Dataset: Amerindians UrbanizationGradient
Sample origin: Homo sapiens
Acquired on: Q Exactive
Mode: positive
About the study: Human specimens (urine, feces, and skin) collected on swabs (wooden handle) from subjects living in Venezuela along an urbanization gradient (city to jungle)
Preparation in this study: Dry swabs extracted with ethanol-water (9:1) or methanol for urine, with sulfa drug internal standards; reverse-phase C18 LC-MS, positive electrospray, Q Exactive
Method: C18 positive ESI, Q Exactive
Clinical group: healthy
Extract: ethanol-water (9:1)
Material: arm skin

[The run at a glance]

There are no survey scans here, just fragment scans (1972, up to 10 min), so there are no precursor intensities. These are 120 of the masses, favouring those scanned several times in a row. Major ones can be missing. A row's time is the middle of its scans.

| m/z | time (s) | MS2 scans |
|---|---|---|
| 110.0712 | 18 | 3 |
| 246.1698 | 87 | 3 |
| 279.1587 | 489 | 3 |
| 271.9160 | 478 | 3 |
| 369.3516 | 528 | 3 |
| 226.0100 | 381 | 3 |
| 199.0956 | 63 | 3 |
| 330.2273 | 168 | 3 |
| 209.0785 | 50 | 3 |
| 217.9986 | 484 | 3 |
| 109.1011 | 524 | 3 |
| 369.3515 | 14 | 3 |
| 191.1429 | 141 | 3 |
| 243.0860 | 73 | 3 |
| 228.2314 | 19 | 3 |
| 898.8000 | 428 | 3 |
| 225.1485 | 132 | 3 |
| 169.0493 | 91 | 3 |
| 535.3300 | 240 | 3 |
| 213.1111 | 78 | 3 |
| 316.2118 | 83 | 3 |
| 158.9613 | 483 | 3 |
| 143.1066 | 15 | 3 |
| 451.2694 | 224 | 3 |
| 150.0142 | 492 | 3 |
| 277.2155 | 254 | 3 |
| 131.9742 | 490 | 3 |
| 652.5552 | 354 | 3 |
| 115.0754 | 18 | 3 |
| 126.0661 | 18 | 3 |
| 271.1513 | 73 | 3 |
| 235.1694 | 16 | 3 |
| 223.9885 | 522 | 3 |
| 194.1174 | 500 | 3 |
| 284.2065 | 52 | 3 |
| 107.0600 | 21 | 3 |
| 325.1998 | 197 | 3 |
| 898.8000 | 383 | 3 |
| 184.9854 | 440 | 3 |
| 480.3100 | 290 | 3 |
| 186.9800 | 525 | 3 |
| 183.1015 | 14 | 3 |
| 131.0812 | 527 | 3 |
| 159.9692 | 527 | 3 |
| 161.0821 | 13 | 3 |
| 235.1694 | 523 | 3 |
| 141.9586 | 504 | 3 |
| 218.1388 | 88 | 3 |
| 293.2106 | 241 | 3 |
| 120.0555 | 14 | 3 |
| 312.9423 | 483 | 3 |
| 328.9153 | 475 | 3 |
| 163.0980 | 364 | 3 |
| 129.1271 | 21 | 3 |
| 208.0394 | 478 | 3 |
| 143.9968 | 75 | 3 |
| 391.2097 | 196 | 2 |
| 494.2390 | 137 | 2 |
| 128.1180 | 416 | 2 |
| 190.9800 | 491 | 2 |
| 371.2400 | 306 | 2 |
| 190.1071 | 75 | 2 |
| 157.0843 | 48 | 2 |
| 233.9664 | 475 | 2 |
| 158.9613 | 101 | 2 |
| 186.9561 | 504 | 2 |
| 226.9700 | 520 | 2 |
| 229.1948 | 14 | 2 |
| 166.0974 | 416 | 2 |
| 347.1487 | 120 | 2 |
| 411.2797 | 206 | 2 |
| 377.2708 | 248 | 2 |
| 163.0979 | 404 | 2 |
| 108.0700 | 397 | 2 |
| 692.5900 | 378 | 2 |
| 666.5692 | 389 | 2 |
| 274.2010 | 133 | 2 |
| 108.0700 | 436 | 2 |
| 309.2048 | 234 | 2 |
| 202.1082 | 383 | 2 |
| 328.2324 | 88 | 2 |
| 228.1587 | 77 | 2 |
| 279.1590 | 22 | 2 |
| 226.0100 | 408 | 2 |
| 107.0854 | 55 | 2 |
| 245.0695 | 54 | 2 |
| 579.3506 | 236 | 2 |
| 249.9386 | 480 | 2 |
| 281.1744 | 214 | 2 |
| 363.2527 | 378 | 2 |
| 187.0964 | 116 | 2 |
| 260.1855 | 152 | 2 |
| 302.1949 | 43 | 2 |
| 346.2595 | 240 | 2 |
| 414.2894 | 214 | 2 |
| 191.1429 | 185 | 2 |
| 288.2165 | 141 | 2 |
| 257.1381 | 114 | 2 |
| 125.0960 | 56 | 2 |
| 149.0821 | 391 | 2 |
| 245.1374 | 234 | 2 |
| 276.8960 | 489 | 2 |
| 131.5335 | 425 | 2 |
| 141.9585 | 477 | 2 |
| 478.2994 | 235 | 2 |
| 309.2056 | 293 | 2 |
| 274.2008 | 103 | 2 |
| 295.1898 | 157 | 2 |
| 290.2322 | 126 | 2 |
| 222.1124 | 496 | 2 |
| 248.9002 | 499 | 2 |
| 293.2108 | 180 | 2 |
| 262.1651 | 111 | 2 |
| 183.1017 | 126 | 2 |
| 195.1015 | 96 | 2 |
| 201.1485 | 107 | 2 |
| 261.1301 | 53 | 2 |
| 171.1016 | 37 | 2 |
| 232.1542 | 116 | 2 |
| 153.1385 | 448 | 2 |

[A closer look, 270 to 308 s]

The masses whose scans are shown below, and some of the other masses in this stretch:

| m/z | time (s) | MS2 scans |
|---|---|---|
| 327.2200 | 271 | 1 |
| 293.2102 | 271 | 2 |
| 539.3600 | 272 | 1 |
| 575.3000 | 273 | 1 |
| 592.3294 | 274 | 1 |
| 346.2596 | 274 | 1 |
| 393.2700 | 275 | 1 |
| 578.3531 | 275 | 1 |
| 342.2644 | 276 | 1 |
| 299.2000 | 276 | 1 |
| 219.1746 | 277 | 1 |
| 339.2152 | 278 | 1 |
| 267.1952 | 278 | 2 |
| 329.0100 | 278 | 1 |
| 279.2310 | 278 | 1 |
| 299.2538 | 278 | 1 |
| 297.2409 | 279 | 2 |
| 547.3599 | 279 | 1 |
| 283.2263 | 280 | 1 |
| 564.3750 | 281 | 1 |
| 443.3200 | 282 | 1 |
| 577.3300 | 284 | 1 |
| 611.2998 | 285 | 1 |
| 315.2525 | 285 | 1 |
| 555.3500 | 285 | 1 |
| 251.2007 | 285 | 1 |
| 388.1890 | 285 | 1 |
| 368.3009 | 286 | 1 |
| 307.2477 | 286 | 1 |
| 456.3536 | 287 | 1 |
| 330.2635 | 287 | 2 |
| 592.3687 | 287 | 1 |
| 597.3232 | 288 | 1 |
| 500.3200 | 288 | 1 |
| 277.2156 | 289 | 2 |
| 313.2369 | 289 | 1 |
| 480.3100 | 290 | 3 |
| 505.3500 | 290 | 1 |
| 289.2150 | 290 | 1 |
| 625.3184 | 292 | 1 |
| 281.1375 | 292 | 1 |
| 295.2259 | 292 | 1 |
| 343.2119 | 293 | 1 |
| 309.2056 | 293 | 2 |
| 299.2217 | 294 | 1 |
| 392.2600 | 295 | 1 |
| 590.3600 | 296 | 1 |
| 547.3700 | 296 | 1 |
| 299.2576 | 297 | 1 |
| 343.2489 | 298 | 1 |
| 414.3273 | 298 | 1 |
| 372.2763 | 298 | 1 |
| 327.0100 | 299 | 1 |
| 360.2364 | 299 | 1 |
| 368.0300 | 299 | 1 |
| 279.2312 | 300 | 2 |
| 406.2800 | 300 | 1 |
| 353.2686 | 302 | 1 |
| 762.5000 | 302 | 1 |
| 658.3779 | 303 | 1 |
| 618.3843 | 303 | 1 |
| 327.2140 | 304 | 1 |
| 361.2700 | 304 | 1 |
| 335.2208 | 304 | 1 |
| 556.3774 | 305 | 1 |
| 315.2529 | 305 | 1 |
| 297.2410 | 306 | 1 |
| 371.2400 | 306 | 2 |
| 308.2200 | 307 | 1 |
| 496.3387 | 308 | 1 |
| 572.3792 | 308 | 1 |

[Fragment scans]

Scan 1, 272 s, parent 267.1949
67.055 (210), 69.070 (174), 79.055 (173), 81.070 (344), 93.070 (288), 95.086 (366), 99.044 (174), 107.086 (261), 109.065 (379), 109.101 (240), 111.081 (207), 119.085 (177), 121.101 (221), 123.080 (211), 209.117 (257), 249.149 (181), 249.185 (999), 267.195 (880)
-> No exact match. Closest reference: FA 18:3;O2 ([M+H-H2O]+ 293.2111), shifted by -26.0157 (-C2H2). 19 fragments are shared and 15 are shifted. That gives C16H27O3+. Treat the relationship as a lead only.
Peak assignments:
  267.195 = C16H27O3+ precursor
  249.185 = C16H25O2+
  119.085 = C9H11+
  111.081 = C7H11O+
  109.101 = C8H13+
  109.065 = C7H9O+
  107.086 = C8H11+
  95.086 = C7H11+
  93.070 = C7H9+
  81.070 = C6H9+
  79.055 = C6H7+
  69.070 = C5H9+
  67.055 = C5H7+

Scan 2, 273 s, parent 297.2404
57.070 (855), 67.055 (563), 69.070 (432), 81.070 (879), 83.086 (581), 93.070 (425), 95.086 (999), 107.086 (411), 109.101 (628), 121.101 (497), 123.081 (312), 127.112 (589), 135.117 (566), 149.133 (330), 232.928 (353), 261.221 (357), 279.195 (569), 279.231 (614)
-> The ion is C18H33O3+. (p = 1.00).
Peak assignments:
  279.231 = C18H31O2+
  261.221 = C18H29O+
  149.133 = C11H17+
  135.117 = C10H15+
  127.112 = C8H15O+
  109.101 = C8H13+
  107.086 = C8H11+
  95.086 = C7H11+
  93.070 = C7H9+
  83.086 = C6H11+
  81.070 = C6H9+
  69.070 = C5H9+
  67.055 = C5H7+
  57.070 = C4H9+

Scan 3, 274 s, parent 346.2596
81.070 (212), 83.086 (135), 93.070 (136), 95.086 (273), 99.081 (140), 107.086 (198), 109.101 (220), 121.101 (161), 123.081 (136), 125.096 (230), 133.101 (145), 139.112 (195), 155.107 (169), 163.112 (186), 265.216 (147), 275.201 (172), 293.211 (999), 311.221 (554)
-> Ion C18H36NO5+, likely [M+NH4]+ of C18H32O5; structure open. (p = 0.96).
Peak assignments:
  311.221 = C18H31O4+
  293.211 = C18H29O3+
  275.201 = C18H27O2+
  265.216 = C17H29O2+
  163.112 = C11H15O+
  155.107 = C9H15O2+
  139.112 = C9H15O+
  109.101 = C8H13+
  107.086 = C8H11+
  99.081 = C6H11O+
  95.086 = C7H11+
  93.070 = C7H9+
  83.086 = C6H11+
  81.070 = C6H9+

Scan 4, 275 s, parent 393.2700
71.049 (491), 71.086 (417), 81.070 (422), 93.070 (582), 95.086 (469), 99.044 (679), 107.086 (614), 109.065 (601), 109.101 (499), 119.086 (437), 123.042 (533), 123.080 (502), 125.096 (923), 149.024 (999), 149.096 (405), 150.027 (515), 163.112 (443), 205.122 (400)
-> Low-mass fragments fit 119.086 C9H11+, 109.101 C8H13+, 107.086 C8H11+, 95.086 C7H11+, 93.070 C7H9+, 81.070 C6H9+, 71.086 C5H11+, 71.049 C4H7O+.

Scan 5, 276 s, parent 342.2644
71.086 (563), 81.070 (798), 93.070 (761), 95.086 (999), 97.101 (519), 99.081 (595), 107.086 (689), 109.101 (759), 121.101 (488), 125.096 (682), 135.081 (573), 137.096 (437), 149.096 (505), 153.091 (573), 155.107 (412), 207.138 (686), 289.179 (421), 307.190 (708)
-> Ion C19H36NO4+, likely [M+NH4]+ of C19H32O4; structure open. (p = 0.92).
Peak assignments:
  155.107 = C9H15O2+
  153.091 = C9H13O2+
  149.096 = C10H13O+
  137.096 = C9H13O+
  135.081 = C9H11O+
  109.101 = C8H13+
  107.086 = C8H11+
  99.081 = C6H11O+
  97.101 = C7H13+
  95.086 = C7H11+
  93.070 = C7H9+
  81.070 = C6H9+
  71.086 = C5H11+

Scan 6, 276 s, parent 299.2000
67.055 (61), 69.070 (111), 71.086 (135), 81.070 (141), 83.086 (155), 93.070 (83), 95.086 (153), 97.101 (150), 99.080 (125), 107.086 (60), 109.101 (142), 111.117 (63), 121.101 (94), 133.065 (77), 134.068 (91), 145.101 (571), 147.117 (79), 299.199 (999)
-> The ion is C20H27O2+. (p = 1.00).
Peak assignments:
  299.199 = C20H27O2+ precursor
  147.117 = C11H15+
  145.101 = C11H13+
  133.065 = C9H9O+
  111.117 = C8H15+
  109.101 = C8H13+
  107.086 = C8H11+
  99.080 = C6H11O+
  97.101 = C7H13+
  95.086 = C7H11+
  93.070 = C7H9+
  83.086 = C6H11+
  81.070 = C6H9+
  71.086 = C5H11+
  69.070 = C5H9+
  67.055 = C5H7+

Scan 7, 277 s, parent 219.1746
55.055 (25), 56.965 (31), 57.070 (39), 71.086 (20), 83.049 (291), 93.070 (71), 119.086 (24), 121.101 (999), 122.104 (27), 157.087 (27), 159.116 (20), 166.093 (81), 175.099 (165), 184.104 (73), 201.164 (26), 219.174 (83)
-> The ion is C15H23O+. (p = 1.00).
Candidates for C15H22O [M+H]+, with the chance of each:
  Turmerone, CC(C)=CC(=O)CC(C)C1=CCC(C)=CC1 0.46
  other 0.54
Peak assignments:
  219.174 = C15H23O+ precursor
  93.070 = C7H9+
  83.049 = C5H7O+

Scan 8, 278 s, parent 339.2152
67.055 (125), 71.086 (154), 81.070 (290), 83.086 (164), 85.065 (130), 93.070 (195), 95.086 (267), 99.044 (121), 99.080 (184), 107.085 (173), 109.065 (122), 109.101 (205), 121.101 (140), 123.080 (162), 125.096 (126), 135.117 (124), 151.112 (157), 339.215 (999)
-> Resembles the [M+H-H2O]+ spectrum of FA 18:3;O2 (m/z 293.2111); the precursor differs by +CH2O2. 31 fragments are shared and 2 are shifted. That gives C19H31O5+. The scaffold is a hypothesis.
Peak assignments:
  339.215 = C19H31O5+ precursor
  151.112 = C10H15O+
  135.117 = C10H15+
  109.101 = C8H13+
  109.065 = C7H9O+
  107.085 = C8H11+
  95.086 = C7H11+
  93.070 = C7H9+
  85.065 = C5H9O+
  83.086 = C6H11+
  81.070 = C6H9+
  67.055 = C5H7+

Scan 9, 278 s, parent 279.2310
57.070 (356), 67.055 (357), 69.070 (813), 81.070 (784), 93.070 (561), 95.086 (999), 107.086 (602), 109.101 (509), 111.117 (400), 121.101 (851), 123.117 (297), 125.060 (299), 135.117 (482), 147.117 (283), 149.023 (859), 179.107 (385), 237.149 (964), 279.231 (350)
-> The ion is C18H31O2+. (p = 0.98).
Candidates for C18H30O2 [M+H]+, with the chance of each:
  CC(=O)CCC=C(C)CCC(=O)C1(C)CCC1C(C)C 0.16
  other 0.84
Peak assignments:
  279.231 = C18H31O2+ precursor
  179.107 = C11H15O2+
  147.117 = C11H15+
  135.117 = C10H15+
  125.060 = C7H9O2+
  123.117 = C9H15+
  111.117 = C8H15+
  109.101 = C8H13+
  107.086 = C8H11+
  95.086 = C7H11+
  93.070 = C7H9+
  81.070 = C6H9+
  69.070 = C5H9+
  67.055 = C5H7+
  57.070 = C4H9+

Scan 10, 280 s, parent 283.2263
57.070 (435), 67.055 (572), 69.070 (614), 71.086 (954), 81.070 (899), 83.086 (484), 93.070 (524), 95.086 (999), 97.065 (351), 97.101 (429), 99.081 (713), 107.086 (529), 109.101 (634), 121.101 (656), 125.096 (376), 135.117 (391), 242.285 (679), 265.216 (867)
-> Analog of FA 18:3;O; mass difference -12.0000, -C. (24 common, 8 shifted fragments) Ion C17H31O3+, neutral C17H30O3. The formula is firmer than the structure.
Peak assignments:
  265.216 = C17H29O2+
  135.117 = C10H15+
  109.101 = C8H13+
  107.086 = C8H11+
  99.081 = C6H11O+
  97.101 = C7H13+
  97.065 = C6H9O+
  95.086 = C7H11+
  93.070 = C7H9+
  83.086 = C6H11+
  81.070 = C6H9+
  71.086 = C5H11+
  69.070 = C5H9+
  67.055 = C5H7+
  57.070 = C4H9+

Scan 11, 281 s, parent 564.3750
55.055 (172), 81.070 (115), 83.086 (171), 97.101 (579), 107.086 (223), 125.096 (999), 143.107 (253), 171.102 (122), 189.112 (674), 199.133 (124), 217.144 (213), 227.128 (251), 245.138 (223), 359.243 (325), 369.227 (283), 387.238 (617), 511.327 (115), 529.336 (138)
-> Ion C28H54NO10+, likely [M+NH4]+ of C28H50O10; structure open. (p = 0.95).
Peak assignments:
  529.336 = C28H49O9+
  511.327 = C28H47O8+
  387.238 = C20H35O7+
  359.243 = C19H35O6+
  245.138 = C12H21O5+
  227.128 = C12H19O4+
  217.144 = C11H21O4+
  199.133 = C11H19O3+
  189.112 = C9H17O4+
  171.102 = C9H15O3+
  143.107 = C8H15O2+
  107.086 = C8H11+
  97.101 = C7H13+
  83.086 = C6H11+
  81.070 = C6H9+
  55.055 = C4H7+

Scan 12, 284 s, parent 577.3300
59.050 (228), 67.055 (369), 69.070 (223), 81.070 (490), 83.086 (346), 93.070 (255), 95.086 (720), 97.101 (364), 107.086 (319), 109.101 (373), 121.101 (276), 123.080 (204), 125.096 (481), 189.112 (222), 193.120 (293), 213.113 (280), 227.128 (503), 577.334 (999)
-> Ion formula probably C30H50NaO9+. This ion alone may not settle the call. (p = 0.61).
Peak assignments:
  577.334 = C30H50NaO9+ precursor
  227.128 = C12H19O4+
  213.113 = C11H17O4+
  193.120 = C10H18NaO2+
  189.112 = C9H17O4+
  109.101 = C8H13+
  107.086 = C8H11+
  97.101 = C7H13+
  95.086 = C7H11+
  93.070 = C7H9+
  83.086 = C6H11+
  81.070 = C6H9+
  69.070 = C5H9+
  67.055 = C5H7+
  59.050 = C3H7O+

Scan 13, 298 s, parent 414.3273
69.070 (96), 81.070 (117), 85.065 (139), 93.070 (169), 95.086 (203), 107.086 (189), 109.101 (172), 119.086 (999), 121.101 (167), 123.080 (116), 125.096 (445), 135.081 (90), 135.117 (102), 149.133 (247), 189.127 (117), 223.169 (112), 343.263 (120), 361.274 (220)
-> Low-mass fragments fit 149.133 C11H17+, 135.117 C10H15+, 119.086 C9H11+, 109.101 C8H13+, 107.086 C8H11+, 95.086 C7H11+, 93.070 C7H9+, 81.070 C6H9+, 69.070 C5H9+.

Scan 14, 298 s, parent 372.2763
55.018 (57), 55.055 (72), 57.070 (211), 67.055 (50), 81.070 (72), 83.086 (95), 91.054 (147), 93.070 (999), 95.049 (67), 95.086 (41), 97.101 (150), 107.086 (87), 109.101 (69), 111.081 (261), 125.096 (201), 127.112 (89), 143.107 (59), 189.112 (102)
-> Ion C20H38NO5+, likely [M+NH4]+ of C20H34O5; structure open. (p = 0.86).
Peak assignments:
  189.112 = C9H17O4+
  143.107 = C8H15O2+
  127.112 = C8H15O+
  111.081 = C7H11O+
  109.101 = C8H13+
  107.086 = C8H11+
  97.101 = C7H13+
  95.086 = C7H11+
  95.049 = C6H7O+
  93.070 = C7H9+
  91.054 = C7H7+
  83.086 = C6H11+
  81.070 = C6H9+
  67.055 = C5H7+
  57.070 = C4H9+
  55.055 = C4H7+
  55.018 = C3H3O+

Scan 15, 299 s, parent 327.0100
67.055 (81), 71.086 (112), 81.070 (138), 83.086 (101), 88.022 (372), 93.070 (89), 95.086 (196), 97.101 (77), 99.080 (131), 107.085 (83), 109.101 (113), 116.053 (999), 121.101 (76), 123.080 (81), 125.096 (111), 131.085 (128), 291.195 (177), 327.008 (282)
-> Ion formula probably C9H19Cl3O4P+. This spectrum alone may not be enough to confirm it. Much of the strong signal is not assigned to this ion.

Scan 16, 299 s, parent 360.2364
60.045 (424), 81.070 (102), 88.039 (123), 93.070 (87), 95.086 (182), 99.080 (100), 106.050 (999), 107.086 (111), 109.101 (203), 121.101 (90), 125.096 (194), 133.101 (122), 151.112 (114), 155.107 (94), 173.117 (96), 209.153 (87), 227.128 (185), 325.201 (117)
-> Ion formula probably C18H34NO6+. (p = 0.56).
Peak assignments:
  325.201 = C18H29O5+
  227.128 = C12H19O4+
  209.153 = C13H21O2+
  173.117 = C9H17O3+
  155.107 = C9H15O2+
  151.112 = C10H15O+
  109.101 = C8H13+
  107.086 = C8H11+
  106.050 = C3H8NO3+
  99.080 = C6H11O+
  95.086 = C7H11+
  93.070 = C7H9+
  88.039 = C3H6NO2+
  81.070 = C6H9+
  60.045 = C2H6NO+

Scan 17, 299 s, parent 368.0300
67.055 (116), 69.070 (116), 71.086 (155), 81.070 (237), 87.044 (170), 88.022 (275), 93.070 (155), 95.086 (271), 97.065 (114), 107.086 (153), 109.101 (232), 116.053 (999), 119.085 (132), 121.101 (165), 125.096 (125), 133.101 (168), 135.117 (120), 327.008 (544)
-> Low-mass fragments fit 135.117 C10H15+, 119.085 C9H11+, 109.101 C8H13+, 107.086 C8H11+, 95.086 C7H11+, 93.070 C7H9+, 87.044 C4H7O2+, 81.070 C6H9+, 71.086 C5H11+, 69.070 C5H9+, 67.055 C5H7+.

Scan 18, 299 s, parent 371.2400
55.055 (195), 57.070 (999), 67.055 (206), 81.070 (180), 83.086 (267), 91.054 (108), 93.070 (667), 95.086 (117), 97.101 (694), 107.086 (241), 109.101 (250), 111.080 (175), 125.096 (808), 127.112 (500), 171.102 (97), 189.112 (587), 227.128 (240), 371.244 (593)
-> Ion formula probably C20H35O6+. (p = 0.88).
Peak assignments:
  371.244 = C20H35O6+ precursor
  227.128 = C12H19O4+
  189.112 = C9H17O4+
  171.102 = C9H15O3+
  127.112 = C8H15O+
  111.080 = C7H11O+
  109.101 = C8H13+
  107.086 = C8H11+
  97.101 = C7H13+
  95.086 = C7H11+
  93.070 = C7H9+
  91.054 = C7H7+
  83.086 = C6H11+
  81.070 = C6H9+
  67.055 = C5H7+
  57.070 = C4H9+
  55.055 = C4H7+

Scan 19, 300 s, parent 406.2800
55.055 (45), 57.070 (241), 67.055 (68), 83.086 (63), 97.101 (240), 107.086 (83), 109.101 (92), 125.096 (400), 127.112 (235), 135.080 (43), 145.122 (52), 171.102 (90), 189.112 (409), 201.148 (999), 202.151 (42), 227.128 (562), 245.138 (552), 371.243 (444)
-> Ion formula probably C20H40NO7+.
Peak assignments:
  371.243 = C20H35O6+
  245.138 = C12H21O5+
  201.148 = C11H21O3+
  189.112 = C9H17O4+
  171.102 = C9H15O3+
  145.122 = C8H17O2+
  135.080 = C9H11O+
  127.112 = C8H15O+
  109.101 = C8H13+
  107.086 = C8H11+
  97.101 = C7H13+
  83.086 = C6H11+
  67.055 = C5H7+
  57.070 = C4H9+
  55.055 = C4H7+

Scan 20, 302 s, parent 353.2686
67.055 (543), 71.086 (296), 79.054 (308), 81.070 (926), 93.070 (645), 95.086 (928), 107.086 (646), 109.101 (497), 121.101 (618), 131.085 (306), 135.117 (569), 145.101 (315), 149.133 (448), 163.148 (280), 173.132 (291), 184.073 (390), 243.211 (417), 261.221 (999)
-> [M+H]+ of MG 18:3, C21H36O4; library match, given at the level the spectrum supports.
Peak assignments:
  261.221 = C18H29O+
  243.211 = C18H27+
  173.132 = C13H17+
  163.148 = C12H19+
  149.133 = C11H17+
  145.101 = C11H13+
  135.117 = C10H15+
  131.085 = C10H11+
  109.101 = C8H13+
  107.086 = C8H11+
  95.086 = C7H11+
  93.070 = C7H9+
  81.070 = C6H9+
  79.054 = C6H7+
  67.055 = C5H7+

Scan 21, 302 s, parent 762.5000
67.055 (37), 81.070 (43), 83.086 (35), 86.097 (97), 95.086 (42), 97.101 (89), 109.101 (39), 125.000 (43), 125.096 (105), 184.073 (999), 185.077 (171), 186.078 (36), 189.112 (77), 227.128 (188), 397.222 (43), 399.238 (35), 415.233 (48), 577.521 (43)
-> Low-mass fragments fit 97.101 C7H13+, 86.097 C5H12N+.

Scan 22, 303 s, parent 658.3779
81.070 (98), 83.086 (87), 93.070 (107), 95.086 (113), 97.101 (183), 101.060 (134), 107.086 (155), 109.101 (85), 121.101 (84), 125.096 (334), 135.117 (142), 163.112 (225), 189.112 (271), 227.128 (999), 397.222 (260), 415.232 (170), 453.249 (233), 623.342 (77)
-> Low-mass fragments fit 135.117 C10H15+, 109.101 C8H13+, 107.086 C8H11+, 97.101 C7H13+, 95.086 C7H11+, 93.070 C7H9+, 83.086 C6H11+, 81.070 C6H9+. Formula candidates: C33H56NO12+, score 0.15.

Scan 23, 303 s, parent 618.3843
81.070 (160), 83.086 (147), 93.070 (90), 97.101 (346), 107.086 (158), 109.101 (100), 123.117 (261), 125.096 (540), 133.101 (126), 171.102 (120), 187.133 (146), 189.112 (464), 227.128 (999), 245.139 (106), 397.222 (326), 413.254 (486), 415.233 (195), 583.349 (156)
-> Ion formula probably C31H56NO11+.
Peak assignments:
  583.349 = C31H51O10+
  415.233 = C21H35O8+
  413.254 = C22H37O7+
  397.222 = C21H33O7+
  245.139 = C12H21O5+
  227.128 = C12H19O4+
  189.112 = C9H17O4+
  187.133 = C10H19O3+
  171.102 = C9H15O3+
  123.117 = C9H15+
  109.101 = C8H13+
  107.086 = C8H11+
  97.101 = C7H13+
  93.070 = C7H9+
  83.086 = C6H11+
  81.070 = C6H9+

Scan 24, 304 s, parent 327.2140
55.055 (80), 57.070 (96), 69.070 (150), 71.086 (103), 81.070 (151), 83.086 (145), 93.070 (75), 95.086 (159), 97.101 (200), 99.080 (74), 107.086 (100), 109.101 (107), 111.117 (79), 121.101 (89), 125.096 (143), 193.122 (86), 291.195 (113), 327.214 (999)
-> Ion formula probably C16H32NaO5+. (p = 0.78).
Peak assignments:
  327.214 = C16H32NaO5+ precursor
  111.117 = C8H15+
  109.101 = C8H13+
  107.086 = C8H11+
  99.080 = C6H11O+
  97.101 = C7H13+
  95.086 = C7H11+
  93.070 = C7H9+
  83.086 = C6H11+
  81.070 = C6H9+
  71.086 = C5H11+
  69.070 = C5H9+
  57.070 = C4H9+
  55.055 = C4H7+

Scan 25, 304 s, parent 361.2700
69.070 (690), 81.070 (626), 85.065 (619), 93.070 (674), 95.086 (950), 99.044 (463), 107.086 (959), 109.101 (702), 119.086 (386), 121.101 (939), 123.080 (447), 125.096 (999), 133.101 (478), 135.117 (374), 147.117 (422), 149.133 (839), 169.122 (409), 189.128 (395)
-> Low-mass fragments fit 149.133 C11H17+, 147.117 C11H15+, 135.117 C10H15+, 119.086 C9H11+, 109.101 C8H13+, 107.086 C8H11+, 95.086 C7H11+, 93.070 C7H9+, 81.070 C6H9+, 69.070 C5H9+. Formula candidates: C18H37N2O5+, score 0.39.

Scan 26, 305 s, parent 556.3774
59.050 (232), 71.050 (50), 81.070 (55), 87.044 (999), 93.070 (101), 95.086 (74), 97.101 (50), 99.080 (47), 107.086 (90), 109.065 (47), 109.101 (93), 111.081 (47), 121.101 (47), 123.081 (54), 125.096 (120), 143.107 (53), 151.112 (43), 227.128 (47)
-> Low-mass fragments fit 109.101 C8H13+, 107.086 C8H11+, 97.101 C7H13+, 95.086 C7H11+, 93.070 C7H9+, 87.044 C4H7O2+, 81.070 C6H9+, 71.050 C4H7O+, 59.050 C3H7O+. Formula candidates: C30H55NO6P+, score 0.26; C37H50NO3+, score 0.15.

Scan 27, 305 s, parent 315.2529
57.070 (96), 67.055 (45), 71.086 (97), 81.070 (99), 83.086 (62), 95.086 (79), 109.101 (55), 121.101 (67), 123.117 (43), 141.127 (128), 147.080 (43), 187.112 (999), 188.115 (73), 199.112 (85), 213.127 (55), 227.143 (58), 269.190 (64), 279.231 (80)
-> Ion C18H35O4+, likely [M+H]+ of C18H34O4; structure open. Much of the strong signal is not assigned to this ion.

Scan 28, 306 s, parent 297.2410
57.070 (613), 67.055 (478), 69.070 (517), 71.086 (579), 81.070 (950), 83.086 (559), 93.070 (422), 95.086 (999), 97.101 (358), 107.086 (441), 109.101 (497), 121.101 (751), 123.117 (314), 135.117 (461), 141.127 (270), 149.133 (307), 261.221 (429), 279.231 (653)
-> The ion is C18H33O3+. A better scan would help confirm this. (p = 0.92).
Peak assignments:
  279.231 = C18H31O2+
  261.221 = C18H29O+
  149.133 = C11H17+
  141.127 = C9H17O+
  135.117 = C10H15+
  123.117 = C9H15+
  109.101 = C8H13+
  107.086 = C8H11+
  97.101 = C7H13+
  95.086 = C7H11+
  93.070 = C7H9+
  83.086 = C6H11+
  81.070 = C6H9+
  71.086 = C5H11+
  69.070 = C5H9+
  67.055 = C5H7+
  57.070 = C4H9+

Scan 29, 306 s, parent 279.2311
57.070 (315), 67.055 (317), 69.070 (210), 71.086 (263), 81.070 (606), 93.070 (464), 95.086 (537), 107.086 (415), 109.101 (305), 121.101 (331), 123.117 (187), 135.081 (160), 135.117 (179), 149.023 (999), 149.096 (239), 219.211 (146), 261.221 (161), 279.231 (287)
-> The ion is C18H31O2+. (p = 1.00).
Peak assignments:
  279.231 = C18H31O2+ precursor
  261.221 = C18H29O+
  219.211 = C16H27+
  149.096 = C10H13O+
  135.117 = C10H15+
  135.081 = C9H11O+
  123.117 = C9H15+
  109.101 = C8H13+
  107.086 = C8H11+
  95.086 = C7H11+
  93.070 = C7H9+
  81.070 = C6H9+
  71.086 = C5H11+
  69.070 = C5H9+
  67.055 = C5H7+
  57.070 = C4H9+

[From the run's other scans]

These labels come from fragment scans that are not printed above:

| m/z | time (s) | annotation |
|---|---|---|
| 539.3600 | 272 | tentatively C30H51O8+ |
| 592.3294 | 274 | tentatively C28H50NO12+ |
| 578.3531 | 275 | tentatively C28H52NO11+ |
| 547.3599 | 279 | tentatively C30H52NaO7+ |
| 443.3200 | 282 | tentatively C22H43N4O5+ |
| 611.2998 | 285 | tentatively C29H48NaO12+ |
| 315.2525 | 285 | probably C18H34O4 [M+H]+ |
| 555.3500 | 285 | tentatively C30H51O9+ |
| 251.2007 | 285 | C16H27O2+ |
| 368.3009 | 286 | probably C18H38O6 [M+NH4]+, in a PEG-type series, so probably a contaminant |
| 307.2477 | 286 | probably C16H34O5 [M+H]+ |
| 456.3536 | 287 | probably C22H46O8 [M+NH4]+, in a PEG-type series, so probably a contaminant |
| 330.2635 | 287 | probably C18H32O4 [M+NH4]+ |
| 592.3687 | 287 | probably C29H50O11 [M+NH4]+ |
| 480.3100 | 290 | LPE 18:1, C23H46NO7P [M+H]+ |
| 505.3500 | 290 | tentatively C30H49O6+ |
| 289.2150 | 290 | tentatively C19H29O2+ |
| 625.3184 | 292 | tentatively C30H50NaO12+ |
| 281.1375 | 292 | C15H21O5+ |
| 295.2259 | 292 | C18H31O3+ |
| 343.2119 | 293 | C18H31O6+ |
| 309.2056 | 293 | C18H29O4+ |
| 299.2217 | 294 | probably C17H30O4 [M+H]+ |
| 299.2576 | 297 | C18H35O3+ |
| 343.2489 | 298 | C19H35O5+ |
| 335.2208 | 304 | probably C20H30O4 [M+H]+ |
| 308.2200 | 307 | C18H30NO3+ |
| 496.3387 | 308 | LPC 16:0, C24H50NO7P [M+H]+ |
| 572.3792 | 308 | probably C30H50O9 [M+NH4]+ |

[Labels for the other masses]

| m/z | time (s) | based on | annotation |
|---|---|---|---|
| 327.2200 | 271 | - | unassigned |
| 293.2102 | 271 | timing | probably [M+H-2H2O]+ of the molecule that gives 346.2596 (C18H32O5) |
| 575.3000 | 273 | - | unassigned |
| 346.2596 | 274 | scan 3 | probably C18H32O5 [M+NH4]+ |
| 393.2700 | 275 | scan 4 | unassigned |
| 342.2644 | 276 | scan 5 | probably C19H32O4 [M+NH4]+ |
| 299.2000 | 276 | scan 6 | C20H27O2+ |
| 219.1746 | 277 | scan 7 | C15H23O+ |
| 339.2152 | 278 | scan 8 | C19H31O5+ |
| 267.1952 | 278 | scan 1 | C16H27O3+ |
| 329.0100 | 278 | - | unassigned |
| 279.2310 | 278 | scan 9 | C18H31O2+ |
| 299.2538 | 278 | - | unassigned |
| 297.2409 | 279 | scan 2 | C18H33O3+ |
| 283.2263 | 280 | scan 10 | C17H31O3+ |
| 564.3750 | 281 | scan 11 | probably C28H50O10 [M+NH4]+ |
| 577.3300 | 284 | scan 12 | tentatively C30H50NaO9+ |
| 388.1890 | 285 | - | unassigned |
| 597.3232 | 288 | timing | probably [M+Na]+ of the molecule that gives 592.3687 (C29H50O11) |
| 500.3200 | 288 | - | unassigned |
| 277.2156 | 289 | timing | probably [M+H-2H2O]+ of the molecule that gives 330.2635 (C18H32O4) |
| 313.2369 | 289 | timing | probably [M+H]+ of the molecule that gives 330.2635 (C18H32O4) |
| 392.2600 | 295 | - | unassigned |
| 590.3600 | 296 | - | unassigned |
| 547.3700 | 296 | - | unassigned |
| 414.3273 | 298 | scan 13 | unassigned |
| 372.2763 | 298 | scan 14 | probably C20H34O5 [M+NH4]+ |
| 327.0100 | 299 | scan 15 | tentatively C9H19Cl3O4P+ (the spectrum may be mixed) |
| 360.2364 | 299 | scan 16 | tentatively C18H34NO6+ |
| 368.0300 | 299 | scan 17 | unassigned |
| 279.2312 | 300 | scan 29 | C18H31O2+ |
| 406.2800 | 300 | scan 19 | tentatively C20H40NO7+ |
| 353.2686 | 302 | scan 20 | putatively MG 18:3, C21H36O4 [M+H]+ |
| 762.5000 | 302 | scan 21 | unassigned |
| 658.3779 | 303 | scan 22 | unassigned |
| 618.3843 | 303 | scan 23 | tentatively C31H56NO11+ |
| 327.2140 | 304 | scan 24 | tentatively C16H32NaO5+ |
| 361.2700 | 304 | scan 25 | unassigned |
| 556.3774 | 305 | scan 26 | unassigned |
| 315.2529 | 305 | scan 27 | probably C18H34O4 [M+H]+ (the spectrum may be mixed) |
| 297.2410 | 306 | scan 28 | probably C18H33O3+ |
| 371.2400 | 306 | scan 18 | tentatively C20H35O6+ |

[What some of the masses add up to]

- At 274 s, 2 masses probably come from one molecule, C18H32O5: 346.2596 [M+NH4]+ and 293.2102 [M+H-2H2O]+.
- At 287 s, 3 masses probably come from one molecule, C18H32O4: 330.2635 [M+NH4]+, 313.2369 [M+H]+ and 277.2156 [M+H-2H2O]+.
- At 287 s, 2 masses probably come from one molecule, C29H50O11: 592.3687 [M+NH4]+ and 597.3232 [M+Na]+.